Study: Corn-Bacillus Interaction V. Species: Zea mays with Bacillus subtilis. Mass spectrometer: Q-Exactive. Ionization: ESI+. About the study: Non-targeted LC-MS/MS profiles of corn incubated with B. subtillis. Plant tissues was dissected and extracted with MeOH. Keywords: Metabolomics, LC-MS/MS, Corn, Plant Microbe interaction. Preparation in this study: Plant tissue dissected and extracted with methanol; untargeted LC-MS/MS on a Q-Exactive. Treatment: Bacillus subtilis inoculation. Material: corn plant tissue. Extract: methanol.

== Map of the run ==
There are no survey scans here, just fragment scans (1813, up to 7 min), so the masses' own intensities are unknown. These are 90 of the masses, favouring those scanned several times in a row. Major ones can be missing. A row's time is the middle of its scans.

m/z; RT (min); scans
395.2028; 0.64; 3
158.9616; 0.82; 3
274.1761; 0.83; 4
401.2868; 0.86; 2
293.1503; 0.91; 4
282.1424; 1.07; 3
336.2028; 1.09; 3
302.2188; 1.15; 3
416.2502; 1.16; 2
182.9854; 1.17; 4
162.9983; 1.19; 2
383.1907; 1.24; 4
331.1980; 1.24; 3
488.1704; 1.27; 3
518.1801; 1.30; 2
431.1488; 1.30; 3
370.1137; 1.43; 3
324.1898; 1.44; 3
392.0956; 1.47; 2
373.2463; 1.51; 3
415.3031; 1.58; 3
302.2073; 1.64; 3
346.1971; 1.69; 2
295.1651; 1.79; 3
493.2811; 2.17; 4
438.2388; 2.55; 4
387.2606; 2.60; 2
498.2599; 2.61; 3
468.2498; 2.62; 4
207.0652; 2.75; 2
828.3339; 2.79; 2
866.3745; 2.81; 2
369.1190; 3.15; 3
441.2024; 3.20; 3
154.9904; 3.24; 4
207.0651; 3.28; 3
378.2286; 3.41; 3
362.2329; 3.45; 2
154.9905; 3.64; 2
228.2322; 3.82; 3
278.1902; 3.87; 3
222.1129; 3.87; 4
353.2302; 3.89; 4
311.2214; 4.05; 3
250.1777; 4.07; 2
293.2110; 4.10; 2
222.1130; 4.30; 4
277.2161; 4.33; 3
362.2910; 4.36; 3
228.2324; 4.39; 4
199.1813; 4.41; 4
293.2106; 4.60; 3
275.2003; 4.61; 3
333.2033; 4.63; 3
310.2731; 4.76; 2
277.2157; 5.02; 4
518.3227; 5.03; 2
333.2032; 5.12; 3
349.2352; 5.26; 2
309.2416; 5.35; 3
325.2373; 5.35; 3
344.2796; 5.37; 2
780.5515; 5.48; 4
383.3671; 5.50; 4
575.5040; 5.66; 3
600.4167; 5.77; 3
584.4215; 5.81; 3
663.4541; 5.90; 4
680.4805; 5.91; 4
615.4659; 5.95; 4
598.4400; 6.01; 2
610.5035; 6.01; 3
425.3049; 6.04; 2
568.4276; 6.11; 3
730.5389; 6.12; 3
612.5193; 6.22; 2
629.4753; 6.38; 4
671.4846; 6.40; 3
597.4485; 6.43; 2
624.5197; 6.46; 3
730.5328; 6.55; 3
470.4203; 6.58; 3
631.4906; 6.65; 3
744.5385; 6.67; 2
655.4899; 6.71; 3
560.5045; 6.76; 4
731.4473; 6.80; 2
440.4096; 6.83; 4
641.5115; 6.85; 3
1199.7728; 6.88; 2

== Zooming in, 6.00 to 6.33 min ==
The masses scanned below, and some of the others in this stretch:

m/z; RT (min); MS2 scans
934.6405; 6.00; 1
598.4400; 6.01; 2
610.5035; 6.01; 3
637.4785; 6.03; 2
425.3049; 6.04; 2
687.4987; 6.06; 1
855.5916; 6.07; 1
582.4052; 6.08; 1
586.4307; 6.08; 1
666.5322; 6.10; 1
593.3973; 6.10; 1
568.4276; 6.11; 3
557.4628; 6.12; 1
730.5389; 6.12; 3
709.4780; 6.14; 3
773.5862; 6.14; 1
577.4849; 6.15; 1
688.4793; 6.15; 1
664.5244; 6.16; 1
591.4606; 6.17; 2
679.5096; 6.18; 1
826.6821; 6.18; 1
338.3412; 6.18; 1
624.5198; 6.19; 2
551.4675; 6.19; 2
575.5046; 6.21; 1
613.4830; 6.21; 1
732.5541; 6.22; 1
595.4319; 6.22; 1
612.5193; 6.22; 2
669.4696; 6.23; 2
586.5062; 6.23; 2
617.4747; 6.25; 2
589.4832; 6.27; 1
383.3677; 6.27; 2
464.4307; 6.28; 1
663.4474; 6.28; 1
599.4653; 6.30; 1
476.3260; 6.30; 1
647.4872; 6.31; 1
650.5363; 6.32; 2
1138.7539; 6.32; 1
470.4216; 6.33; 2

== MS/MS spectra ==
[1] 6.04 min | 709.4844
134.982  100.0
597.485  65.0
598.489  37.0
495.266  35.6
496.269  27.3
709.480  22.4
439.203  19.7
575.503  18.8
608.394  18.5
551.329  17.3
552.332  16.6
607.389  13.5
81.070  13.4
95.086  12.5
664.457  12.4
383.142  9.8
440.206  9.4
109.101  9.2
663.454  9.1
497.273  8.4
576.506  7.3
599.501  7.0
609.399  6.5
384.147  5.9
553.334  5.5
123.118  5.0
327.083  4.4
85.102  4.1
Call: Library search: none. No confident formula. Fragments with one fitting formula: 109.101 C8H13+, 95.086 C7H11+, 81.070 C6H9+.

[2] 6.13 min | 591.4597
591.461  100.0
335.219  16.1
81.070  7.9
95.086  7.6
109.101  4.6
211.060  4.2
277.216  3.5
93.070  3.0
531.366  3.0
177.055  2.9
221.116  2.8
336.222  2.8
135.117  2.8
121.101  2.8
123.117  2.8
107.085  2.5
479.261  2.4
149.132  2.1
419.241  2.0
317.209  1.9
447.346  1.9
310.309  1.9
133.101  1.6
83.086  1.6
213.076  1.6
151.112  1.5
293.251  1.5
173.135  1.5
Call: Best ion formula, uncertain: C34H64NaO6+.
Assigned peaks:
81.070: C6H9+
83.086: C6H11+
93.070: C7H9+
95.086: C7H11+
107.085: C8H11+
109.101: C8H13+
121.101: C9H13+
123.117: C9H15+
133.101: C10H13+
135.117: C10H15+
149.132: C11H17+
151.112: C10H15O+
177.055: C10H9O3+
213.076: C10H13O5+
221.116: C11H18NaO3+
277.216: C18H29O2+
317.209: C18H30NaO3+
335.219: C18H32NaO4+
447.346: C26H48NaO4+
591.461: precursor

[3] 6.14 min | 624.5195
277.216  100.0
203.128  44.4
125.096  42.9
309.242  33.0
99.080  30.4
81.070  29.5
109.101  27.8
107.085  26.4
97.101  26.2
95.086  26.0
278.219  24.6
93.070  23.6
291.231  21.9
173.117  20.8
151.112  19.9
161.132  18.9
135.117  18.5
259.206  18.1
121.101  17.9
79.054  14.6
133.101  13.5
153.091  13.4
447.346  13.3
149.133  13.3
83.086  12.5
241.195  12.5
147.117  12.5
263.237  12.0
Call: Likely formula C37H66O6 ([M+NH4]+, ion C37H70NO6+).
Assigned peaks:
79.054: C6H7+
81.070: C6H9+
83.086: C6H11+
93.070: C7H9+
95.086: C7H11+
97.101: C7H13+
99.080: C6H11O+
107.085: C8H11+
109.101: C8H13+
121.101: C9H13+
125.096: C8H13O+
133.101: C10H13+
135.117: C10H15+
147.117: C11H15+
149.133: C11H17+
151.112: C10H15O+
153.091: C9H13O2+
161.132: C12H17+
173.117: C9H17O3+
203.128: C10H19O4+
241.195: C18H25+
259.206: C18H27O+
263.237: C18H31O+
277.216: C18H29O2+
291.231: C19H31O2+
309.242: C19H33O3+

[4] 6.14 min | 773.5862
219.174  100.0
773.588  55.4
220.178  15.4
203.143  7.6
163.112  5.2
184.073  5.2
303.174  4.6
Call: Best ion formula, uncertain: C54H77O3+.
Assigned peaks:
163.112: C11H15O+
203.143: C14H19O+
219.174: C15H23O+
303.174: C22H23O+
773.588: precursor

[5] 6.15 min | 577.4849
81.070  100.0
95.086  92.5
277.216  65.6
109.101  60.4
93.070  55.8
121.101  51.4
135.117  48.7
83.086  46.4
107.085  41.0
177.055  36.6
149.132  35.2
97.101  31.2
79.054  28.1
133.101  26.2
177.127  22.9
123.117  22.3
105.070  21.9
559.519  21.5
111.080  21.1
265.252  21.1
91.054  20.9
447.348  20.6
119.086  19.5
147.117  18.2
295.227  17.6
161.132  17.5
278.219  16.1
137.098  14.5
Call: Best ion formula, uncertain: C36H65O5+. This scan alone may not settle the call.
Assigned peaks:
79.054: C6H7+
81.070: C6H9+
83.086: C6H11+
91.054: C7H7+
93.070: C7H9+
95.086: C7H11+
97.101: C7H13+
105.070: C8H9+
107.085: C8H11+
109.101: C8H13+
111.080: C7H11O+
119.086: C9H11+
121.101: C9H13+
123.117: C9H15+
133.101: C10H13+
135.117: C10H15+
147.117: C11H15+
149.132: C11H17+
161.132: C12H17+
177.055: C10H9O3+
177.127: C12H17O+
265.252: C18H33O+
277.216: C18H29O2+
295.227: C18H31O3+
447.348: C28H47O4+

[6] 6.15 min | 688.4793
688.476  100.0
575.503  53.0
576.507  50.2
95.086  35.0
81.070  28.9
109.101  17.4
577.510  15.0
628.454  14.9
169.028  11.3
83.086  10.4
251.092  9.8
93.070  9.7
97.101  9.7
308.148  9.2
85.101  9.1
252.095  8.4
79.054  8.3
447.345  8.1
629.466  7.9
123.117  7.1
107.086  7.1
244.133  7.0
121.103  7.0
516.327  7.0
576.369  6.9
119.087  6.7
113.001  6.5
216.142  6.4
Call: Best ion formula, uncertain: C38H67NNaO8+. This scan alone may not settle the call.
Assigned peaks:
79.054: C6H7+
81.070: C6H9+
83.086: C6H11+
85.101: C6H13+
93.070: C7H9+
95.086: C7H11+
97.101: C7H13+
107.086: C8H11+
109.101: C8H13+
123.117: C9H15+
244.133: C15H18NO2+
251.092: C13H15O5+
252.095: C20H12+•
516.327: C28H47NNaO6+
575.503: C37H67O4+
628.454: C36H63NNaO6+
688.476: precursor

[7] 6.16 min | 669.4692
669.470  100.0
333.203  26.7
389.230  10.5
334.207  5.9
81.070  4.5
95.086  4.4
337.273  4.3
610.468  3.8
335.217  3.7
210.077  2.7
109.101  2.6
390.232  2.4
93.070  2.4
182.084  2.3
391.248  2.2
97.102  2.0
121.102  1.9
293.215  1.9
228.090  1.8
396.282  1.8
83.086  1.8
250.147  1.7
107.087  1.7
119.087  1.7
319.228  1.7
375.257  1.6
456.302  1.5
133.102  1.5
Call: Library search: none. No confident formula. Fragments with one fitting formula: 119.087 C9H11+, 109.101 C8H13+, 97.102 C7H13+, 95.086 C7H11+, 93.070 C7H9+, 83.086 C6H11+, 81.070 C6H9+.

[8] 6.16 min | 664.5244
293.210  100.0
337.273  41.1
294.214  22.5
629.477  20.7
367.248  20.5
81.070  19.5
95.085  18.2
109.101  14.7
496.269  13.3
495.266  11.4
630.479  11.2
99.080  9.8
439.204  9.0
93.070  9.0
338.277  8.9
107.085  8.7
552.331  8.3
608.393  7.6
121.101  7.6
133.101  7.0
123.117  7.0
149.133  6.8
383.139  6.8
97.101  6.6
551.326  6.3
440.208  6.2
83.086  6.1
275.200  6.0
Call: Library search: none. No confident formula. Fragments with one fitting formula: 149.133 C11H17+, 133.101 C10H13+, 123.117 C9H15+, 121.101 C9H13+, 109.101 C8H13+, 107.085 C8H11+, 97.101 C7H13+, 95.085 C7H11+, 93.070 C7H9+, 83.086 C6H11+, 81.070 C6H9+.

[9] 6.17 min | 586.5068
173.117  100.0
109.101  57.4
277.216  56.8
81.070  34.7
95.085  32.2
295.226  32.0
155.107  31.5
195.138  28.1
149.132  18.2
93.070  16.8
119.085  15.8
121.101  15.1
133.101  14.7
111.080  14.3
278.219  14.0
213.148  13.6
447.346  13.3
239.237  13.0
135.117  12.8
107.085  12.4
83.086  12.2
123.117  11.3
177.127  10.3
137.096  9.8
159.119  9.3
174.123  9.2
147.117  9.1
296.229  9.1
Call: Best ion formula, uncertain: C34H68NO6+.
Assigned peaks:
81.070: C6H9+
83.086: C6H11+
93.070: C7H9+
95.085: C7H11+
107.085: C8H11+
109.101: C8H13+
111.080: C7H11O+
119.085: C9H11+
121.101: C9H13+
123.117: C9H15+
133.101: C10H13+
135.117: C10H15+
137.096: C9H13O+
147.117: C11H15+
149.132: C11H17+
155.107: C9H15O2+
173.117: C9H17O3+
177.127: C12H17O+
195.138: C12H19O2+
213.148: C12H21O3+
239.237: C16H31O+
277.216: C18H29O2+
295.226: C18H31O3+

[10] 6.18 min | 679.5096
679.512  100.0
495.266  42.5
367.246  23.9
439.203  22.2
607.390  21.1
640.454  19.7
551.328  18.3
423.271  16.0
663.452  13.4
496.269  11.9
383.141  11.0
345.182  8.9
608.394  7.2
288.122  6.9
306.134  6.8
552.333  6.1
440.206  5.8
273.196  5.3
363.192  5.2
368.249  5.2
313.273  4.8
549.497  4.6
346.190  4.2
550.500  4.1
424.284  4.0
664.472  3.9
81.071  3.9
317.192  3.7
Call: Best ion formula, uncertain: C38H72NaO8+. Another ion of the same compound would help confirm this. Much of the strong signal is not assigned to this ion.

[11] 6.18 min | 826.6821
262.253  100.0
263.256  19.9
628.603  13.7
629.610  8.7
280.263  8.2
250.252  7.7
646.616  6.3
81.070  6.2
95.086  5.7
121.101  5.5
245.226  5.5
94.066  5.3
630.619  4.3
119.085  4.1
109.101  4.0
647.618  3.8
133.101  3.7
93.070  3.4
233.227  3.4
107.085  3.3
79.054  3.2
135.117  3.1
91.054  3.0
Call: Likely formula C48H91NO9 ([M+H]+, ion C48H92NO9+). This scan alone may not settle the call.
Assigned peaks:
81.070: C6H9+
94.066: C6H8N+
95.086: C7H11+
109.101: C8H13+
119.085: C9H11+
121.101: C9H13+
245.226: C18H29+
250.252: C17H32N+
262.253: C18H32N+
280.263: C18H34NO+
628.603: C42H78NO2+
629.610: C39H81O5+
630.619: C42H80NO2+
646.616: C42H80NO3+

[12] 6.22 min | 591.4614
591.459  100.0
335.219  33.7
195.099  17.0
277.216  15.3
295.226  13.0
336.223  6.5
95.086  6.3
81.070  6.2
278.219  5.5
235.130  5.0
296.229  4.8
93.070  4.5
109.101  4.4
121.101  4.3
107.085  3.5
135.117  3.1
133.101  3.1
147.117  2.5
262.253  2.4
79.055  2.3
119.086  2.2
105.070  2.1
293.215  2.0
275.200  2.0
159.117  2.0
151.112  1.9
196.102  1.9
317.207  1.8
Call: Best ion formula, uncertain: C36H63O6+. This scan alone may not settle the call.

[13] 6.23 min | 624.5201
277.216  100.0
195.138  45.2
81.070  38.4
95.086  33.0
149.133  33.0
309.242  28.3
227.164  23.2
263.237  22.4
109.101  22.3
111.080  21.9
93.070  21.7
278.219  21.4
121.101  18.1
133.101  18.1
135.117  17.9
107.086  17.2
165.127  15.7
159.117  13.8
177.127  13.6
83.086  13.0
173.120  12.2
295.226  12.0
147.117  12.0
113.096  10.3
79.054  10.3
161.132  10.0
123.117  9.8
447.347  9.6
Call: Likely formula C37H66O6 ([M+NH4]+, ion C37H70NO6+).
Assigned peaks:
79.054: C6H7+
81.070: C6H9+
83.086: C6H11+
93.070: C7H9+
95.086: C7H11+
107.086: C8H11+
109.101: C8H13+
111.080: C7H11O+
113.096: C7H13O+
121.101: C9H13+
123.117: C9H15+
133.101: C10H13+
135.117: C10H15+
147.117: C11H15+
149.133: C11H17+
159.117: C12H15+
161.132: C12H17+
165.127: C11H17O+
173.120: C12H15N+•
177.127: C12H17O+
195.138: C12H19O2+
227.164: C13H23O3+
263.237: C18H31O+
277.216: C18H29O2+
295.226: C18H31O3+
309.242: C19H33O3+

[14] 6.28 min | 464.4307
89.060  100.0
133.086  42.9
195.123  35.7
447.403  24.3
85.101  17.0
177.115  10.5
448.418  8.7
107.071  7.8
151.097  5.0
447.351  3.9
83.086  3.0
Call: Tentatively 2-[2-[2-(2-octadecoxyethoxy)ethoxy]ethoxy]ethanol, CCCCCCCCCCCCCCCCCCOCCOCCOCCOCCO or a related isomer (C26H54O5, [M+NH4]+). Class: Organooxygen compounds.
Assigned peaks:
85.101: C6H13+
107.071: C4H11O3+
151.097: C6H15O4+
195.123: C8H19O5+
447.403: C26H55O5+

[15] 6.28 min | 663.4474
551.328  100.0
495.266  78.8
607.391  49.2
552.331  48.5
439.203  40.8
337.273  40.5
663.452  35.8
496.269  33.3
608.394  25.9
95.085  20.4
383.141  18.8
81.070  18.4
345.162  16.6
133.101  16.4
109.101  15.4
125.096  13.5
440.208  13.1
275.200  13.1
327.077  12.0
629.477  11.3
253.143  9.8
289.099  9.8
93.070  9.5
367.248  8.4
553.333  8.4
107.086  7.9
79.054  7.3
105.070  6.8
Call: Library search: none. No confident formula. Fragments with one fitting formula: 133.101 C10H13+, 109.101 C8H13+, 107.086 C8H11+, 105.070 C8H9+, 95.085 C7H11+, 93.070 C7H9+, 81.070 C6H9+, 79.054 C6H7+.

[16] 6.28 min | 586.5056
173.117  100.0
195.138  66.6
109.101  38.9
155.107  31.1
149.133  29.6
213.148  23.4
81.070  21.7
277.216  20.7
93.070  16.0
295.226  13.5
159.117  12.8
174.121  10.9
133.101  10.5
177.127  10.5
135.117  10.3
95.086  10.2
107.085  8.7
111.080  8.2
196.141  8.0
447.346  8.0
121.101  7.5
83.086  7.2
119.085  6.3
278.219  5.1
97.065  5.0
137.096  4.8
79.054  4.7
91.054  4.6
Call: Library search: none. Tentative formulas, best first: C34H68NO6+ 0.60. If right, neutral C34H64O6, [M+NH4]+. If C34H68NO6+: assigned ions: 295.226 C18H31O3+, 277.216 C18H29O2+, 213.148 C12H21O3+, 195.138 C12H19O2+, 177.127 C12H17O+, 173.117 C9H17O3+, 159.117 C12H15+, 155.107 C9H15O2+, 149.133 C11H17+, 137.096 C9H13O+, 135.117 C10H15+, 133.101 C10H13+, 121.101 C9H13+, 119.085 C9H11+, 111.080 C7H11O+, 109.101 C8H13+, 107.085 C8H11+, 97.065 C6H9O+, 95.086 C7H11+, 93.070 C7H9+, 91.054 C7H7+, 83.086 C6H11+, 81.070 C6H9+, 79.054 C6H7+.

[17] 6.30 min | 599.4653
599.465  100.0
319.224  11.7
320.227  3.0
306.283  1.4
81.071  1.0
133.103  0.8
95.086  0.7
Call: Best ion formula, uncertain: C38H63O5+. Another ion of the same compound would help confirm this.

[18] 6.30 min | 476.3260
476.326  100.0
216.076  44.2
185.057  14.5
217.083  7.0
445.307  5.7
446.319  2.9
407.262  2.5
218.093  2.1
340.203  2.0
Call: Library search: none. Tentative formulas, best first: C30H42N3O2+ 0.13.

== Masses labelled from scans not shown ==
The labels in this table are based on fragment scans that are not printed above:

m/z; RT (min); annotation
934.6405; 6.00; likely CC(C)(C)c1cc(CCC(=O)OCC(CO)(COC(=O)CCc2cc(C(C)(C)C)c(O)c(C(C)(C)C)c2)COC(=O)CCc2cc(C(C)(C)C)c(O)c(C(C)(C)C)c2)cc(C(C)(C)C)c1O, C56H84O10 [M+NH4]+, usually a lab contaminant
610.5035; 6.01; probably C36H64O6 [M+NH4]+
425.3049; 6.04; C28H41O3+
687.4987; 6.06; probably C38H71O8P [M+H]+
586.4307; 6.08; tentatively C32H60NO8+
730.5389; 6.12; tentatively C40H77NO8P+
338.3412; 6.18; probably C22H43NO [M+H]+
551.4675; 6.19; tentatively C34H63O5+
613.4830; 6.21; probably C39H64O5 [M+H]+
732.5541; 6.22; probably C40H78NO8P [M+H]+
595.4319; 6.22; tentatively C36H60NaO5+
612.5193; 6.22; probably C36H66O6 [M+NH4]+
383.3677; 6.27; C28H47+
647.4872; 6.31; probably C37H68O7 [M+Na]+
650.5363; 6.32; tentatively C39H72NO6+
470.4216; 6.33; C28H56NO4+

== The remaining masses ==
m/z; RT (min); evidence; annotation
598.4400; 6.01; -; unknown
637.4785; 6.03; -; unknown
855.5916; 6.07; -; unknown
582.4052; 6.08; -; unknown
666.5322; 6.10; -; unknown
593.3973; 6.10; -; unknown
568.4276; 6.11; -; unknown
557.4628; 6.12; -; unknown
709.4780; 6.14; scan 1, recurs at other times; unknown (perhaps background, or a peak's tail)
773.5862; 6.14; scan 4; tentatively C54H77O3+
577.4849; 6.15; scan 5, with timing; probably [M+H-H2O]+ of the molecule that gives 612.5193 (C36H66O6)
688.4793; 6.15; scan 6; tentatively C38H67NNaO8+
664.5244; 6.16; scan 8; unknown
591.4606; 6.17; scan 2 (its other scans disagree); tentatively C34H64NaO6+
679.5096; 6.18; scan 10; tentatively C38H72NaO8+ (the spectrum may be mixed)
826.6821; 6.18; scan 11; probably C48H91NO9 [M+H]+
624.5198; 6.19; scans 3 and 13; probably C37H66O6 [M+NH4]+
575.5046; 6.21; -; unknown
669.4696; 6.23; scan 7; unknown
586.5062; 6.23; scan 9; tentatively C34H68NO6+
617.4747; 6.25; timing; probably [M+Na]+ of the molecule that gives 612.5193 (C36H66O6)
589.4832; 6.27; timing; probably [M+H-H2O]+ of the molecule that gives 624.5198 (C37H66O6)
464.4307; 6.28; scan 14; tentatively 2-[2-[2-(2-octadecoxyethoxy)ethoxy]ethoxy]ethanol or an isomer, C26H54O5 [M+NH4]+, usually a lab contaminant
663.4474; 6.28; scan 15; unknown
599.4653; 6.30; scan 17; tentatively C38H63O5+
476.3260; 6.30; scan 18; unknown
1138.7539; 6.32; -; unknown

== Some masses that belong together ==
- At 6.19 min, 2 masses probably come from one molecule, C37H66O6: 624.5198 [M+NH4]+ and 589.4832 [M+H-H2O]+.
- At 6.22 min, 3 masses probably come from one molecule, C36H66O6: 612.5193 [M+NH4]+, 617.4747 [M+Na]+ and 577.4849 [M+H-H2O]+.